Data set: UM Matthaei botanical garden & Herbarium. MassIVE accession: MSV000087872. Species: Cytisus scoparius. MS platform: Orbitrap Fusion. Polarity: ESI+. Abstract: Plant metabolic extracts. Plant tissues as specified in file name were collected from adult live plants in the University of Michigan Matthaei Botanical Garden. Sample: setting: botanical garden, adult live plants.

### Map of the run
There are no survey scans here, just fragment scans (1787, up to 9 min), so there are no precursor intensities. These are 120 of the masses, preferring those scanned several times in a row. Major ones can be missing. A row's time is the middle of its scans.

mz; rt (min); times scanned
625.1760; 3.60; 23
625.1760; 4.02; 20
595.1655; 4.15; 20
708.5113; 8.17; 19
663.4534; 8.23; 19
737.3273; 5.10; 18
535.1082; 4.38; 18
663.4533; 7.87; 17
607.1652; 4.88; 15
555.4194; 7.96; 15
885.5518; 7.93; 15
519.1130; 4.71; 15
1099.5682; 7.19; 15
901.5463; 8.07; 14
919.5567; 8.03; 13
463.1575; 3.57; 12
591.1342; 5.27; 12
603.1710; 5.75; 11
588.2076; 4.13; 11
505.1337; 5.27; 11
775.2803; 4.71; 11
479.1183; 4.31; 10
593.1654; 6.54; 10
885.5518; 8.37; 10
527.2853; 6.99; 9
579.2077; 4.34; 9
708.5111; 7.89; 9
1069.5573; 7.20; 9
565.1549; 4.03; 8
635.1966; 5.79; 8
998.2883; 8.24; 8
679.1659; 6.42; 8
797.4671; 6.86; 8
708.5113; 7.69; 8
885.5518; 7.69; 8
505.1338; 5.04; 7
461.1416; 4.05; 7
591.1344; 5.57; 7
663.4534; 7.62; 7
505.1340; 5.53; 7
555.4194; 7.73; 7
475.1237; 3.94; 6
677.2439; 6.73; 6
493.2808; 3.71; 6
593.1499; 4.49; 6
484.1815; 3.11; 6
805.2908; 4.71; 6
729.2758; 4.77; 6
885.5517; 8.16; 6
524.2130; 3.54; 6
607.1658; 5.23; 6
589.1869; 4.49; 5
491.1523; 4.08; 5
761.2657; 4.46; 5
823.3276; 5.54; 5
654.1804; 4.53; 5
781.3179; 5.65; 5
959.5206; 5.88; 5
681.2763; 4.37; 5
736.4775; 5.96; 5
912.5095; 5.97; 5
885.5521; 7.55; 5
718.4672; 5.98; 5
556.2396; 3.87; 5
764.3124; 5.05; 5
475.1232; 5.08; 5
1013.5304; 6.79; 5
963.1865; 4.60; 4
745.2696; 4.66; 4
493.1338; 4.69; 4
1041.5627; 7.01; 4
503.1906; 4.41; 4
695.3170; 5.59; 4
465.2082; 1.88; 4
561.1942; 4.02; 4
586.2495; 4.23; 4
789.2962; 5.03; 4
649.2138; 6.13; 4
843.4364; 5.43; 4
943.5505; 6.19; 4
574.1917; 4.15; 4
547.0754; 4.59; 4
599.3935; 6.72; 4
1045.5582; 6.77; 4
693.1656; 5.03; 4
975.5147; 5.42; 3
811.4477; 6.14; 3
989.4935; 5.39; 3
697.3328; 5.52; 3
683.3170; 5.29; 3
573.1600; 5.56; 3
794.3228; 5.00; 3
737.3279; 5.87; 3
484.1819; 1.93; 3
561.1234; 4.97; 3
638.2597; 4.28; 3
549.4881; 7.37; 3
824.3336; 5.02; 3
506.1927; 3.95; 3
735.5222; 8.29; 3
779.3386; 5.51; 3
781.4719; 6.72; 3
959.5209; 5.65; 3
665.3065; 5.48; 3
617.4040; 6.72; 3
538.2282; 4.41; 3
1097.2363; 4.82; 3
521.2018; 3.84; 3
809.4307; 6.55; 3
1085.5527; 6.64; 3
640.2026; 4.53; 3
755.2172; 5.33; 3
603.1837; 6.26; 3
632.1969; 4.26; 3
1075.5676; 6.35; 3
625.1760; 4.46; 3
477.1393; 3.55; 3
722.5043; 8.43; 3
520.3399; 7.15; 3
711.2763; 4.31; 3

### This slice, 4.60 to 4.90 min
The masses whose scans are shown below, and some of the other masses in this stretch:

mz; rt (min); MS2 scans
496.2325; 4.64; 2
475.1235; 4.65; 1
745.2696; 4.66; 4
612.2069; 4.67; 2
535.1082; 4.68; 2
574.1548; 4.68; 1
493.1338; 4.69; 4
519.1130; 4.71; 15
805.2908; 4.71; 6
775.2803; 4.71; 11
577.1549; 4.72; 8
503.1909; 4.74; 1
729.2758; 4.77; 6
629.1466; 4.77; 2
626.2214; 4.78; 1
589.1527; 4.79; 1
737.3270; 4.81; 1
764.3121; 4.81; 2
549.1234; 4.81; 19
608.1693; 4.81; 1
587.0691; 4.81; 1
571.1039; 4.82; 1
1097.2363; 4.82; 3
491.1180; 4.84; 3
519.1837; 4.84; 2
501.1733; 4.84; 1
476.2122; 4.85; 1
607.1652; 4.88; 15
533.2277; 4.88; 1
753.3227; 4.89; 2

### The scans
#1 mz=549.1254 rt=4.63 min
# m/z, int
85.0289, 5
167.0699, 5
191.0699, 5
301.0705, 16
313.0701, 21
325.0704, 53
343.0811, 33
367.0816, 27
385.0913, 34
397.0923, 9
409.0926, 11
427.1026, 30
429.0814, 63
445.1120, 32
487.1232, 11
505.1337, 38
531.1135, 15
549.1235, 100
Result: Ion C25H25O14+, likely [M+H]+ of C25H24O14; structure open.
Peaks: 549.1235 C25H25O14+ (precursor) | 531.1135 C25H23O13+ (H2O lost) | 505.1337 C24H25O12+ (CO2 lost) | 487.1232 C24H23O11+ (CH2O3 lost) | 445.1120 C22H21O10+ (C3H4O4 lost) | 429.0814 C21H17O10+ (C4H8O4 lost) | 427.1026 C22H19O9+ (C3H6O5 lost) | 409.0926 C22H17O8+ (C3H8O6 lost) | 397.0923 C21H17O8+ (C4H8O6 lost) | 385.0913 C20H17O8+ (C5H8O6 lost) | 367.0816 C20H15O7+ (C5H10O7 lost) | 343.0811 C18H15O7+ | 325.0704 C18H13O6+ | 313.0701 C17H13O6+ | 301.0705 C16H13O6+ | 191.0699 C11H11O3+ | 167.0699 C9H11O3+ | 85.0289 C4H5O2+

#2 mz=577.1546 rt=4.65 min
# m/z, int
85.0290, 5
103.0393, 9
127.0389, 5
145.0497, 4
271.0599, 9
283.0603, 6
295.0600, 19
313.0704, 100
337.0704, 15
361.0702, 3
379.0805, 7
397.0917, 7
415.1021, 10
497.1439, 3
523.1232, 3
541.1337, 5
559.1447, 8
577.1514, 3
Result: Tentatively Vitexin 6''-(3-hydroxy-3-methylglutarate), CC(O)(CC(=O)O)CC(=O)OCC1OC(c2c(O)cc(O)c3c(=O)cc(-c4ccc(O)cc4)oc23)C(O)C(O)C1O or a related isomer (C27H28O14, [M+H]+). Class: Flavonoids.
Peaks: 577.1514 C27H29O14+ (precursor) | 559.1447 C27H27O13+ (H2O lost) | 541.1337 C27H25O12+ (2 H2O lost) | 415.1021 C21H19O9+ (C6H10O5 lost) | 397.0917 C21H17O8+ (C6H12O6 lost) | 379.0805 C21H15O7+ (C6H14O7 lost) | 337.0704 C19H13O6+ | 313.0704 C17H13O6+ | 295.0600 C17H11O5+ | 283.0603 C16H11O5+ | 271.0599 C15H11O5+ | 145.0497 C6H9O4+ | 127.0389 C6H7O3+ | 103.0393 C4H7O3+ | 85.0290 C4H5O2+
Chance of each structure for C27H28O14 [M+H]+: Vitexin 6''-(3-hydroxy-3-methylglutarate), CC(O)(CC(=O)O)CC(=O)OCC1OC(c2c(O)cc(O)c3c(=O)cc(-c4ccc(O)cc4)oc23)C(O)C(O)C1O (34%) | none of these (66%)

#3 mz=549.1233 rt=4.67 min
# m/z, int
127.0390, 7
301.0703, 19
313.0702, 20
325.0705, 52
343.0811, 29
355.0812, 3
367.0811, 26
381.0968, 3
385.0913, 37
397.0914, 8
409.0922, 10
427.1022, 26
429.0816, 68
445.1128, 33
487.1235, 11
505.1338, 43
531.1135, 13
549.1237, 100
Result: Ion C25H25O14+, likely [M+H]+ of C25H24O14; structure open.
Peaks: 549.1237 C25H25O14+ (precursor) | 531.1135 C25H23O13+ (H2O lost) | 505.1338 C24H25O12+ (CO2 lost) | 487.1235 C24H23O11+ (CH2O3 lost) | 445.1128 C22H21O10+ (C3H4O4 lost) | 429.0816 C21H17O10+ (C4H8O4 lost) | 427.1022 C22H19O9+ (C3H6O5 lost) | 409.0922 C22H17O8+ (C3H8O6 lost) | 397.0914 C21H17O8+ (C4H8O6 lost) | 385.0913 C20H17O8+ (C5H8O6 lost) | 381.0968 C21H17O7+ (C4H8O7 lost) | 367.0811 C20H15O7+ (C5H10O7 lost) | 355.0812 C19H15O7+ (C6H10O7 lost) | 343.0811 C18H15O7+ | 325.0705 C18H13O6+ | 313.0702 C17H13O6+ | 301.0703 C16H13O6+ | 127.0390 C6H7O3+

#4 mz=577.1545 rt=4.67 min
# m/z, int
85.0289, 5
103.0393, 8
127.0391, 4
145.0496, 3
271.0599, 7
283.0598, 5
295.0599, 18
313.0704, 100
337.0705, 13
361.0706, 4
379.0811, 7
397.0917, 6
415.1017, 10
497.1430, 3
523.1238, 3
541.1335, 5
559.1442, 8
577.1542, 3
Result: Tentatively Vitexin 6''-(3-hydroxy-3-methylglutarate), CC(O)(CC(=O)O)CC(=O)OCC1OC(c2c(O)cc(O)c3c(=O)cc(-c4ccc(O)cc4)oc23)C(O)C(O)C1O or a related isomer (C27H28O14, [M+H]+).
Peaks: 577.1542 C27H29O14+ (precursor) | 559.1442 C27H27O13+ (H2O lost) | 541.1335 C27H25O12+ (2 H2O lost) | 415.1017 C21H19O9+ (C6H10O5 lost) | 397.0917 C21H17O8+ (C6H12O6 lost) | 379.0811 C21H15O7+ (C6H14O7 lost) | 337.0705 C19H13O6+ | 313.0704 C17H13O6+ | 295.0599 C17H11O5+ | 283.0598 C16H11O5+ | 271.0599 C15H11O5+ | 127.0391 C6H7O3+ | 103.0393 C4H7O3+ | 85.0289 C4H5O2+
Chance of each structure for C27H28O14 [M+H]+: Vitexin 6''-(3-hydroxy-3-methylglutarate), CC(O)(CC(=O)O)CC(=O)OCC1OC(c2c(O)cc(O)c3c(=O)cc(-c4ccc(O)cc4)oc23)C(O)C(O)C1O (34%) | none of these (66%)

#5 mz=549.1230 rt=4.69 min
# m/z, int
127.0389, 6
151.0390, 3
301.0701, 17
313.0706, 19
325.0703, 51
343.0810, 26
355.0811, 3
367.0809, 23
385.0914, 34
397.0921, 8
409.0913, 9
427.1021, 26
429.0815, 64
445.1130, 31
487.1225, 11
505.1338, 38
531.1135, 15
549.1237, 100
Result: Ion C25H25O14+, likely [M+H]+ of C25H24O14; structure open.
Peaks: 549.1237 C25H25O14+ (precursor) | 531.1135 C25H23O13+ (H2O lost) | 505.1338 C24H25O12+ (CO2 lost) | 487.1225 C24H23O11+ (CH2O3 lost) | 445.1130 C22H21O10+ (C3H4O4 lost) | 429.0815 C21H17O10+ (C4H8O4 lost) | 427.1021 C22H19O9+ (C3H6O5 lost) | 409.0913 C22H17O8+ (C3H8O6 lost) | 397.0921 C21H17O8+ (C4H8O6 lost) | 385.0914 C20H17O8+ (C5H8O6 lost) | 367.0809 C20H15O7+ (C5H10O7 lost) | 355.0811 C19H15O7+ (C6H10O7 lost) | 343.0810 C18H15O7+ | 325.0703 C18H13O6+ | 313.0706 C17H13O6+ | 301.0701 C16H13O6+ | 151.0390 C8H7O3+ | 127.0389 C6H7O3+

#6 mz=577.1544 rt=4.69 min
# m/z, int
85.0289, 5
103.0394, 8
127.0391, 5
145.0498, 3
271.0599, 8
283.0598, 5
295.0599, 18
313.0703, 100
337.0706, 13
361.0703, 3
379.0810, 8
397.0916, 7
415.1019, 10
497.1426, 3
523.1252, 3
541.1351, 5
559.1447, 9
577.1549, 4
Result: Tentatively Vitexin 6''-(3-hydroxy-3-methylglutarate), CC(O)(CC(=O)O)CC(=O)OCC1OC(c2c(O)cc(O)c3c(=O)cc(-c4ccc(O)cc4)oc23)C(O)C(O)C1O or a related isomer (C27H28O14, [M+H]+). Class: Flavonoids.
Peaks: 577.1549 C27H29O14+ (precursor) | 559.1447 C27H27O13+ (H2O lost) | 541.1351 C27H25O12+ (2 H2O lost) | 415.1019 C21H19O9+ (C6H10O5 lost) | 397.0916 C21H17O8+ (C6H12O6 lost) | 379.0810 C21H15O7+ (C6H14O7 lost) | 337.0706 C19H13O6+ | 313.0703 C17H13O6+ | 295.0599 C17H11O5+ | 283.0598 C16H11O5+ | 271.0599 C15H11O5+ | 127.0391 C6H7O3+ | 103.0394 C4H7O3+ | 85.0289 C4H5O2+
Chance of each structure for C27H28O14 [M+H]+: Vitexin 6''-(3-hydroxy-3-methylglutarate), CC(O)(CC(=O)O)CC(=O)OCC1OC(c2c(O)cc(O)c3c(=O)cc(-c4ccc(O)cc4)oc23)C(O)C(O)C1O (34%) | none of these (66%)

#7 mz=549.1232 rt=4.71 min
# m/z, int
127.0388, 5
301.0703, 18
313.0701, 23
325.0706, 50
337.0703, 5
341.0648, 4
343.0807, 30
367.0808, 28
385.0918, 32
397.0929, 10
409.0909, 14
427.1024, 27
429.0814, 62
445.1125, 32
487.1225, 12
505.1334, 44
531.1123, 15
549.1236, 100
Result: Ion C25H25O14+, likely [M+H]+ of C25H24O14; structure open.
Peaks: 549.1236 C25H25O14+ (precursor) | 531.1123 C25H23O13+ (H2O lost) | 505.1334 C24H25O12+ (CO2 lost) | 487.1225 C24H23O11+ (CH2O3 lost) | 445.1125 C22H21O10+ (C3H4O4 lost) | 429.0814 C21H17O10+ (C4H8O4 lost) | 427.1024 C22H19O9+ (C3H6O5 lost) | 409.0909 C22H17O8+ (C3H8O6 lost) | 397.0929 C21H17O8+ (C4H8O6 lost) | 385.0918 C20H17O8+ (C5H8O6 lost) | 367.0808 C20H15O7+ (C5H10O7 lost) | 343.0807 C18H15O7+ | 341.0648 C18H13O7+ | 337.0703 C19H13O6+ | 325.0706 C18H13O6+ | 313.0701 C17H13O6+ | 301.0703 C16H13O6+ | 127.0388 C6H7O3+

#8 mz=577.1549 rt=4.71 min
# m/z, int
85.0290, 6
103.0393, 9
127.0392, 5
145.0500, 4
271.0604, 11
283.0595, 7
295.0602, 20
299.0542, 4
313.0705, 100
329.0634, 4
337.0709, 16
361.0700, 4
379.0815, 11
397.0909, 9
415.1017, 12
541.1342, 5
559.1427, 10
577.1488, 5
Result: Tentatively Vitexin 6''-(3-hydroxy-3-methylglutarate), CC(O)(CC(=O)O)CC(=O)OCC1OC(c2c(O)cc(O)c3c(=O)cc(-c4ccc(O)cc4)oc23)C(O)C(O)C1O or a related isomer (C27H28O14, [M+H]+).
Peaks: 577.1488 C27H29O14+ (precursor) | 559.1427 C27H27O13+ (H2O lost) | 541.1342 C27H25O12+ (2 H2O lost) | 415.1017 C21H19O9+ (C6H10O5 lost) | 397.0909 C21H17O8+ (C6H12O6 lost) | 379.0815 C21H15O7+ (C6H14O7 lost) | 337.0709 C19H13O6+ | 313.0705 C17H13O6+ | 299.0542 C16H11O6+ | 295.0602 C17H11O5+ | 283.0595 C16H11O5+ | 271.0604 C15H11O5+ | 145.0500 C6H9O4+ | 127.0392 C6H7O3+ | 103.0393 C4H7O3+ | 85.0290 C4H5O2+
Chance of each structure for C27H28O14 [M+H]+: Vitexin 6''-(3-hydroxy-3-methylglutarate), CC(O)(CC(=O)O)CC(=O)OCC1OC(c2c(O)cc(O)c3c(=O)cc(-c4ccc(O)cc4)oc23)C(O)C(O)C1O (34%) | none of these (66%)

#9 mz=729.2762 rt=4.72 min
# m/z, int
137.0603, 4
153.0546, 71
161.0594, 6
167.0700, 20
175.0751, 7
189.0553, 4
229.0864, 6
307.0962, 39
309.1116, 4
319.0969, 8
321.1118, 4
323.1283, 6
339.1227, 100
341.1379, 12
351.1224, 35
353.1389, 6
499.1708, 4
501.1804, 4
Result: The ion is C37H45O15+.
Peaks: 353.1389 C21H21O5+ | 351.1224 C21H19O5+ | 341.1379 C20H21O5+ | 339.1227 C20H19O5+ | 323.1283 C20H19O4+ | 319.0969 C20H15O4+ | 309.1116 C19H17O4+ | 307.0962 C19H15O4+ | 229.0864 C14H13O3+ | 189.0553 C11H9O3+ | 175.0751 C11H11O2+ | 167.0700 C9H11O3+ | 161.0594 C10H9O2+ | 153.0546 C8H9O3+ | 137.0603 C8H9O2+

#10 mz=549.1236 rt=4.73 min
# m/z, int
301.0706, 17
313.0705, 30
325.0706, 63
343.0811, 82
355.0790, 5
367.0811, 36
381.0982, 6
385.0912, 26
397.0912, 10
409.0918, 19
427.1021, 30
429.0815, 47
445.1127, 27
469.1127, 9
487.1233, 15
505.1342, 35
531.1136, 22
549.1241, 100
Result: Ion C25H25O14+, likely [M+H]+ of C25H24O14; structure open.
Peaks: 549.1241 C25H25O14+ (precursor) | 531.1136 C25H23O13+ (H2O lost) | 505.1342 C24H25O12+ (CO2 lost) | 487.1233 C24H23O11+ (CH2O3 lost) | 469.1127 C24H21O10+ (CH4O4 lost) | 445.1127 C22H21O10+ (C3H4O4 lost) | 429.0815 C21H17O10+ (C4H8O4 lost) | 427.1021 C22H19O9+ (C3H6O5 lost) | 409.0918 C22H17O8+ (C3H8O6 lost) | 397.0912 C21H17O8+ (C4H8O6 lost) | 385.0912 C20H17O8+ (C5H8O6 lost) | 381.0982 C21H17O7+ (C4H8O7 lost) | 367.0811 C20H15O7+ (C5H10O7 lost) | 343.0811 C18H15O7+ | 325.0706 C18H13O6+ | 313.0705 C17H13O6+ | 301.0706 C16H13O6+

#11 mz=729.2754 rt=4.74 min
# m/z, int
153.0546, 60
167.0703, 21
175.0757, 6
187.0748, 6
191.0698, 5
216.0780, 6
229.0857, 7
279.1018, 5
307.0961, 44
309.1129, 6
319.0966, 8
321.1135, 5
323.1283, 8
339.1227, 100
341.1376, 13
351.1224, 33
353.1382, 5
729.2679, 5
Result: The ion is C37H45O15+.
Peaks: 729.2679 C37H45O15+ (precursor) | 353.1382 C21H21O5+ | 351.1224 C21H19O5+ | 341.1376 C20H21O5+ | 339.1227 C20H19O5+ | 323.1283 C20H19O4+ | 321.1135 C20H17O4+ | 319.0966 C20H15O4+ | 309.1129 C19H17O4+ | 307.0961 C19H15O4+ | 279.1018 C18H15O3+ | 229.0857 C14H13O3+ | 191.0698 C11H11O3+ | 187.0748 C12H11O2+ | 175.0757 C11H11O2+ | 167.0703 C9H11O3+ | 153.0546 C8H9O3+

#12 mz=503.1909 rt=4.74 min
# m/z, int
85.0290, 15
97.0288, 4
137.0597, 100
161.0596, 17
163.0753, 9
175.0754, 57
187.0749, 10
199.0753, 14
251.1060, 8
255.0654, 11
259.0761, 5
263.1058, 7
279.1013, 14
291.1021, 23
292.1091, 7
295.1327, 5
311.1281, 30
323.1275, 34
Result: The ion is C26H31O10+.
Peaks: 323.1275 C20H19O4+ (C6H12O6 lost) | 311.1281 C19H19O4+ (C7H12O6 lost) | 295.1327 C19H19O3+ | 291.1021 C19H15O3+ | 279.1013 C18H15O3+ | 263.1058 C18H15O2+ | 259.0761 C18H11O2+ | 255.0654 C15H11O4+ | 251.1060 C17H15O2+ | 199.0753 C13H11O2+ | 187.0749 C12H11O2+ | 175.0754 C11H11O2+ | 163.0753 C10H11O2+ | 161.0596 C10H9O2+ | 137.0597 C8H9O2+ | 97.0288 C5H5O2+ | 85.0290 C4H5O2+

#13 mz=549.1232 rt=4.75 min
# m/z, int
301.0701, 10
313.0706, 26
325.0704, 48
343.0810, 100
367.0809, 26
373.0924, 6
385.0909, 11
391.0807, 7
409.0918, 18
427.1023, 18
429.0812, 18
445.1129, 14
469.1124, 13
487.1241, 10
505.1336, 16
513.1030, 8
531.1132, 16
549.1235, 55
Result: The ion is C25H25O14+.
Peaks: 549.1235 C25H25O14+ (precursor) | 531.1132 C25H23O13+ (H2O lost) | 513.1030 C25H21O12+ (2 H2O lost) | 505.1336 C24H25O12+ (CO2 lost) | 487.1241 C24H23O11+ (CH2O3 lost) | 469.1124 C24H21O10+ (CH4O4 lost) | 445.1129 C22H21O10+ (C3H4O4 lost) | 429.0812 C21H17O10+ (C4H8O4 lost) | 427.1023 C22H19O9+ (C3H6O5 lost) | 409.0918 C22H17O8+ (C3H8O6 lost) | 391.0807 C22H15O7+ | 385.0909 C20H17O8+ (C5H8O6 lost) | 373.0924 C19H17O8+ (C6H8O6 lost) | 367.0809 C20H15O7+ (C5H10O7 lost) | 343.0810 C18H15O7+ | 325.0704 C18H13O6+ | 313.0706 C17H13O6+ | 301.0701 C16H13O6+

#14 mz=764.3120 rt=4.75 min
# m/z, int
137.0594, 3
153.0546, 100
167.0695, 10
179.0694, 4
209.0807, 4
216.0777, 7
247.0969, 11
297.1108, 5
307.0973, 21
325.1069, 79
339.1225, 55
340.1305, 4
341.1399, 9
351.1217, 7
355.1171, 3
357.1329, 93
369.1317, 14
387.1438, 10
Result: Tentatively COc1cc(C(O)C(CO)Oc2c(OC)cc(C3Oc4c(OC)cc(C=CCO)cc4C3COC3OC(CO)C(O)C(O)C3O)cc2OC)ccc1O or a related isomer (C37H46O16, [M+NH4]+).
Peaks: 387.1438 C21H23O7+ | 369.1317 C21H21O6+ | 357.1329 C20H21O6+ | 351.1217 C21H19O5+ | 341.1399 C20H21O5+ | 339.1225 C20H19O5+ | 325.1069 C19H17O5+ | 307.0973 C19H15O4+ | 297.1108 C18H17O4+ | 247.0969 C14H15O4+ | 209.0807 C11H13O4+ | 179.0694 C10H11O3+ | 167.0695 C9H11O3+ | 153.0546 C8H9O3+
Chance of each structure for C37H46O16 [M+NH4]+: COc1cc(C(O)C(CO)Oc2c(OC)cc(C3Oc4c(OC)cc(C=CCO)cc4C3COC3OC(CO)C(O)C(O)C3O)cc2OC)ccc1O (13%) | COc1cc(C(O)C(CO)Oc2c(OC)cc(C3Oc4c(OC)cc(C=CCO)cc4C3CO)cc2OC)ccc1OC1OC(CO)C(O)C(O)C1O (in silico) (3%) | none of these (84%)

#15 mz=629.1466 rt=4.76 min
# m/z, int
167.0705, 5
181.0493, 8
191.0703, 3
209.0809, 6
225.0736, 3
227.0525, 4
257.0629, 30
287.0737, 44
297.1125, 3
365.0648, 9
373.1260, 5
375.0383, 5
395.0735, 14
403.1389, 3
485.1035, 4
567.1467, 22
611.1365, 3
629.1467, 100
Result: Ion C28H30NaO15+, likely [M+Na]+ of C28H30O15; structure open. Class: Flavonoids.
Peaks: 629.1467 C28H30NaO15+ (precursor) | 611.1365 C28H28NaO14+ (H2O lost) | 567.1467 C27H28NaO12+ (CH2O3 lost) | 485.1035 C22H22NaO11+ (C6H8O4 lost) | 403.1389 C21H23O8+ | 395.0735 C19H16NaO8+ | 373.1260 C18H22NaO7+ | 297.1125 C18H17O4+ | 287.0737 C10H16NaO8+ | 257.0629 C9H14NaO7+ | 227.0525 C8H12NaO6+ | 225.0736 C9H14NaO5+ | 209.0809 C11H13O4+ | 191.0703 C11H11O3+ | 181.0493 C9H9O4+ | 167.0705 C9H11O3+
Chance of each structure for C28H30O15 [M+Na]+: COc1cc(O)c2c(=O)c(C3OC(COC(=O)CC(C)(O)CC(=O)O)C(O)C(O)C3O)c(-c3ccc(O)c(O)c3)oc2c1 (10%) | COc1cc(-c2cc(=O)c3c(O)cc(O)c(C4OC(COC(=O)CC(C)(O)CC(=O)O)C(O)C(O)C4O)c3o2)ccc1O (in silico) (9%) | none of these (81%)

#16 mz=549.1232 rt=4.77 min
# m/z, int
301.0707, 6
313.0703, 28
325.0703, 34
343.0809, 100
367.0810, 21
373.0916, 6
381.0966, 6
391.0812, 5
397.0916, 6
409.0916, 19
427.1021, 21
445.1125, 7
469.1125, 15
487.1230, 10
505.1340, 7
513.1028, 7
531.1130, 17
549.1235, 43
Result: The ion is C25H25O14+.
Peaks: 549.1235 C25H25O14+ (precursor) | 531.1130 C25H23O13+ (H2O lost) | 513.1028 C25H21O12+ (2 H2O lost) | 505.1340 C24H25O12+ (CO2 lost) | 487.1230 C24H23O11+ (CH2O3 lost) | 469.1125 C24H21O10+ (CH4O4 lost) | 445.1125 C22H21O10+ (C3H4O4 lost) | 427.1021 C22H19O9+ (C3H6O5 lost) | 409.0916 C22H17O8+ (C3H8O6 lost) | 397.0916 C21H17O8+ (C4H8O6 lost) | 391.0812 C22H15O7+ | 381.0966 C21H17O7+ (C4H8O7 lost) | 373.0916 C19H17O8+ (C6H8O6 lost) | 367.0810 C20H15O7+ (C5H10O7 lost) | 343.0809 C18H15O7+ | 325.0703 C18H13O6+ | 313.0703 C17H13O6+ | 301.0707 C16H13O6+

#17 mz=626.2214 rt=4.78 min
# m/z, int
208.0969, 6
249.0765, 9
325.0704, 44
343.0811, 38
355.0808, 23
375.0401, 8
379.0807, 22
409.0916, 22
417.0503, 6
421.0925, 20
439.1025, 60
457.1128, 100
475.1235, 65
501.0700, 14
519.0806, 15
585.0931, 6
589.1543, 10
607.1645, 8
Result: Ion formula probably C32H36NO12+. This scan alone may not settle the call.
Peaks: 475.1235 C23H23O11+ (C9H13NO lost) | 457.1128 C23H21O10+ (C9H15NO2 lost) | 439.1025 C23H19O9+ (C9H17NO3 lost) | 421.0925 C23H17O8+ | 409.0916 C22H17O8+ | 379.0807 C21H15O7+ | 355.0808 C19H15O7+ | 343.0811 C18H15O7+ | 325.0704 C18H13O6+ | 249.0765 C13H13O5+ | 208.0969 C11H14NO3+

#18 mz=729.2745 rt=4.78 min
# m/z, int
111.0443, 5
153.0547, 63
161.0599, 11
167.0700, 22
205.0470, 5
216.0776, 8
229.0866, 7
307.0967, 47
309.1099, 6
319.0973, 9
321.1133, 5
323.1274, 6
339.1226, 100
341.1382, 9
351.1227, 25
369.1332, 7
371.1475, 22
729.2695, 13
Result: Appears at about the same time as scan 14, and the two masses fit one molecule, C37H46O16, as [M+NH4]+ there and [M+H-H2O]+ here. That would make the ion C37H45O15+.
Peaks: 729.2695 C37H45O15+ (precursor) | 371.1475 C21H23O6+ | 369.1332 C21H21O6+ | 351.1227 C21H19O5+ | 341.1382 C20H21O5+ | 339.1226 C20H19O5+ | 323.1274 C20H19O4+ | 321.1133 C20H17O4+ | 319.0973 C20H15O4+ | 307.0967 C19H15O4+ | 229.0866 C14H13O3+ | 167.0700 C9H11O3+ | 161.0599 C10H9O2+ | 153.0547 C8H9O3+ | 111.0443 C6H7O2+

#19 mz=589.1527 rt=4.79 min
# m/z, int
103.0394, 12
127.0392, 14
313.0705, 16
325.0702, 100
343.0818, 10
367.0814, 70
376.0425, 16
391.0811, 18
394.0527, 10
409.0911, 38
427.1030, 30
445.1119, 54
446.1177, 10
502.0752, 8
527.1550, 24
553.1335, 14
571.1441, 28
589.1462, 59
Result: Losses from the precursor: H2O to 571.1441, 2 H2O to 553.1335, C6H12O6 to 409.0911. Small ions: 127.0392 C6H7O3+, 103.0394 C4H7O3+.

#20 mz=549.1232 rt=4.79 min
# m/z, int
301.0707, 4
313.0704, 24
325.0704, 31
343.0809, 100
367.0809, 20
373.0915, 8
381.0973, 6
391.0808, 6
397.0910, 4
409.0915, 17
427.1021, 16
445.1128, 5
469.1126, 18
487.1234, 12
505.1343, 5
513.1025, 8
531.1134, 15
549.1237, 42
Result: The ion is C25H25O14+.
Peaks: 549.1237 C25H25O14+ (precursor) | 531.1134 C25H23O13+ (H2O lost) | 513.1025 C25H21O12+ (2 H2O lost) | 505.1343 C24H25O12+ (CO2 lost) | 487.1234 C24H23O11+ (CH2O3 lost) | 469.1126 C24H21O10+ (CH4O4 lost) | 445.1128 C22H21O10+ (C3H4O4 lost) | 427.1021 C22H19O9+ (C3H6O5 lost) | 409.0915 C22H17O8+ (C3H8O6 lost) | 391.0808 C22H15O7+ | 381.0973 C21H17O7+ (C4H8O7 lost) | 373.0915 C19H17O8+ (C6H8O6 lost) | 367.0809 C20H15O7+ (C5H10O7 lost) | 343.0809 C18H15O7+ | 325.0704 C18H13O6+ | 313.0704 C17H13O6+

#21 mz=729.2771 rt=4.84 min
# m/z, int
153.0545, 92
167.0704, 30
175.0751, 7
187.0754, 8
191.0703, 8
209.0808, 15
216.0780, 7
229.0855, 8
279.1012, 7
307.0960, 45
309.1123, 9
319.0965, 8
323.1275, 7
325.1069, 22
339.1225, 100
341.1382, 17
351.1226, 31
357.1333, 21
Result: Elutes with scan 14, and together they fit one molecule, C37H46O16, as [M+NH4]+ there and [M+H-H2O]+ here. The ion is then C37H45O15+.
Peaks: 357.1333 C20H21O6+ | 351.1226 C21H19O5+ | 341.1382 C20H21O5+ | 339.1225 C20H19O5+ | 325.1069 C19H17O5+ | 323.1275 C20H19O4+ | 319.0965 C20H15O4+ | 309.1123 C19H17O4+ | 307.0960 C19H15O4+ | 279.1012 C18H15O3+ | 229.0855 C14H13O3+ | 209.0808 C11H13O4+ | 191.0703 C11H11O3+ | 187.0754 C12H11O2+ | 175.0751 C11H11O2+ | 167.0704 C9H11O3+ | 153.0545 C8H9O3+

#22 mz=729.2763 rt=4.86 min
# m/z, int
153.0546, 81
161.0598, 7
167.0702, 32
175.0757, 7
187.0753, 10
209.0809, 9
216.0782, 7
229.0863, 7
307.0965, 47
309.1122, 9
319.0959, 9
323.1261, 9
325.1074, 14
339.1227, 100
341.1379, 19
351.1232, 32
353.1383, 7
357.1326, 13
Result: Comes out with scan 14, and the two masses fit one molecule, C37H46O16, as [M+NH4]+ there and [M+H-H2O]+ here. That would make the ion C37H45O15+.
Peaks: 357.1326 C20H21O6+ | 353.1383 C21H21O5+ | 351.1232 C21H19O5+ | 341.1379 C20H21O5+ | 339.1227 C20H19O5+ | 325.1074 C19H17O5+ | 319.0959 C20H15O4+ | 309.1122 C19H17O4+ | 307.0965 C19H15O4+ | 229.0863 C14H13O3+ | 209.0809 C11H13O4+ | 187.0753 C12H11O2+ | 175.0757 C11H11O2+ | 167.0702 C9H11O3+ | 161.0598 C10H9O2+ | 153.0546 C8H9O3+

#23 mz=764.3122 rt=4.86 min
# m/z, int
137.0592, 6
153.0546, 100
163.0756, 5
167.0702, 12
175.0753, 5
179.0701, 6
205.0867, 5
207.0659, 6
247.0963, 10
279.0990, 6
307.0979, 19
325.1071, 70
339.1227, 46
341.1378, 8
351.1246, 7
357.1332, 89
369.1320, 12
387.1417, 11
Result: Ion C37H50NO16+, likely [M+NH4]+ of C37H46O16; structure open.
Peaks: 369.1320 C21H21O6+ | 357.1332 C20H21O6+ | 341.1378 C20H21O5+ | 339.1227 C20H19O5+ | 325.1071 C19H17O5+ | 307.0979 C19H15O4+ | 247.0963 C14H15O4+ | 207.0659 C11H11O4+ | 205.0867 C12H13O3+ | 179.0701 C10H11O3+ | 175.0753 C11H11O2+ | 167.0702 C9H11O3+ | 163.0756 C10H11O2+ | 153.0546 C8H9O3+ | 137.0592 C8H9O2+
Chance of each structure for C37H46O16 [M+NH4]+: COc1cc(C(O)C(CO)Oc2c(OC)cc(C3Oc4c(OC)cc(C=CCO)cc4C3COC3OC(CO)C(O)C(O)C3O)cc2OC)ccc1O (12%) | COc1cc(C(O)C(CO)Oc2c(OC)cc(C3Oc4c(OC)cc(C=CCO)cc4C3CO)cc2OC)ccc1OC1OC(CO)C(O)C(O)C1O (in silico) (3%) | none of these (85%)

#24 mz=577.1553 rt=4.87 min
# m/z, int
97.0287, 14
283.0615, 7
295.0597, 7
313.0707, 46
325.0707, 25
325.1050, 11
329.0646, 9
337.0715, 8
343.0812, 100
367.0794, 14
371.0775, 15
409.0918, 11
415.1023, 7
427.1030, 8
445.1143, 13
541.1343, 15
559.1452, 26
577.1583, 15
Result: Ion C27H29O14+, likely [M+H]+ of C27H28O14; structure open.
Peaks: 577.1583 C27H29O14+ (precursor) | 559.1452 C27H27O13+ (H2O lost) | 541.1343 C27H25O12+ (2 H2O lost) | 445.1143 C22H21O10+ (C5H8O4 lost) | 427.1030 C22H19O9+ (C5H10O5 lost) | 415.1023 C21H19O9+ (C6H10O5 lost) | 409.0918 C22H17O8+ (C5H12O6 lost) | 371.0775 C19H15O8+ | 343.0812 C18H15O7+ | 337.0715 C19H13O6+ | 329.0646 C17H13O7+ | 325.0707 C18H13O6+ | 313.0707 C17H13O6+ | 295.0597 C17H11O5+ | 97.0287 C5H5O2+

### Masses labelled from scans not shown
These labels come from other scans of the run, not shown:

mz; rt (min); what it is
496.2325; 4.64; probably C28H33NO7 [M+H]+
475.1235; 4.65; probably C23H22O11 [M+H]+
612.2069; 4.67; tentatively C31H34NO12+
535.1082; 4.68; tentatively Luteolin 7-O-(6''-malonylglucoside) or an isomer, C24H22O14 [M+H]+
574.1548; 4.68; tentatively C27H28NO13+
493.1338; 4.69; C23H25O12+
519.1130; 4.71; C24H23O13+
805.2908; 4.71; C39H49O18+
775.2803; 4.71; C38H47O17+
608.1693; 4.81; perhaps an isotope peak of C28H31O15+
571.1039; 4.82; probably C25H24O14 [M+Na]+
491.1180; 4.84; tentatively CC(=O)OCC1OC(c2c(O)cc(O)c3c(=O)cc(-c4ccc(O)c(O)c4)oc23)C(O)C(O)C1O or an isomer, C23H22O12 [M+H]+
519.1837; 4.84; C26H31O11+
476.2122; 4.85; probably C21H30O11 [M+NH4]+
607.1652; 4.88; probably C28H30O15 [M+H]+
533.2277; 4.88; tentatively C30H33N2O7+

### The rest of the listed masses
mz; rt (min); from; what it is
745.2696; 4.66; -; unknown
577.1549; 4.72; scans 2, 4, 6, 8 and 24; tentatively Vitexin 6''-(3-hydroxy-3-methylglutarate) or an isomer, C27H28O14 [M+H]+
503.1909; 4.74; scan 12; C26H31O10+
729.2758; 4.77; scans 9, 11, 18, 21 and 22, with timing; probably [M+H-H2O]+ of the molecule that gives 764.3121 (C37H46O16)
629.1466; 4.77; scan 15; probably C28H30O15 [M+Na]+
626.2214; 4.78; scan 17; tentatively C32H36NO12+
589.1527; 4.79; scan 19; unknown
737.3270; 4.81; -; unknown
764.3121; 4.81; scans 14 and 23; tentatively COc1cc(C(O)C(CO)Oc2c(OC)cc(C3Oc4c(OC)cc(C=CCO)cc4C3COC3OC(CO)C(O)C(O)C3O)cc2OC)ccc1O or an isomer, C37H46O16 [M+NH4]+
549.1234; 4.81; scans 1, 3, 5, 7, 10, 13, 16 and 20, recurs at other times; probably C25H24O14 [M+H]+ (perhaps background, or a peak's tail)
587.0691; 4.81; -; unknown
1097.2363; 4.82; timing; probably [2M+H]+ of the molecule that gives 571.1039 (C25H24O14)
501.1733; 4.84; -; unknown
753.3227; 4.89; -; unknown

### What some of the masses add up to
- At 4.81 min, 2 masses probably come from one molecule, tentatively COc1cc(C(O)C(CO)Oc2c(OC)cc(C3Oc4c(OC)cc(C=CCO)cc4C3COC3OC(CO)C(O)C(O)C3O)cc2OC)ccc1O or an isomer (C37H46O16): 764.3121 [M+NH4]+ and 729.2758 [M+H-H2O]+.
- At 4.82 min, 2 masses probably come from one molecule, C25H24O14: 571.1039 [M+Na]+ and 1097.2363 [2M+H]+.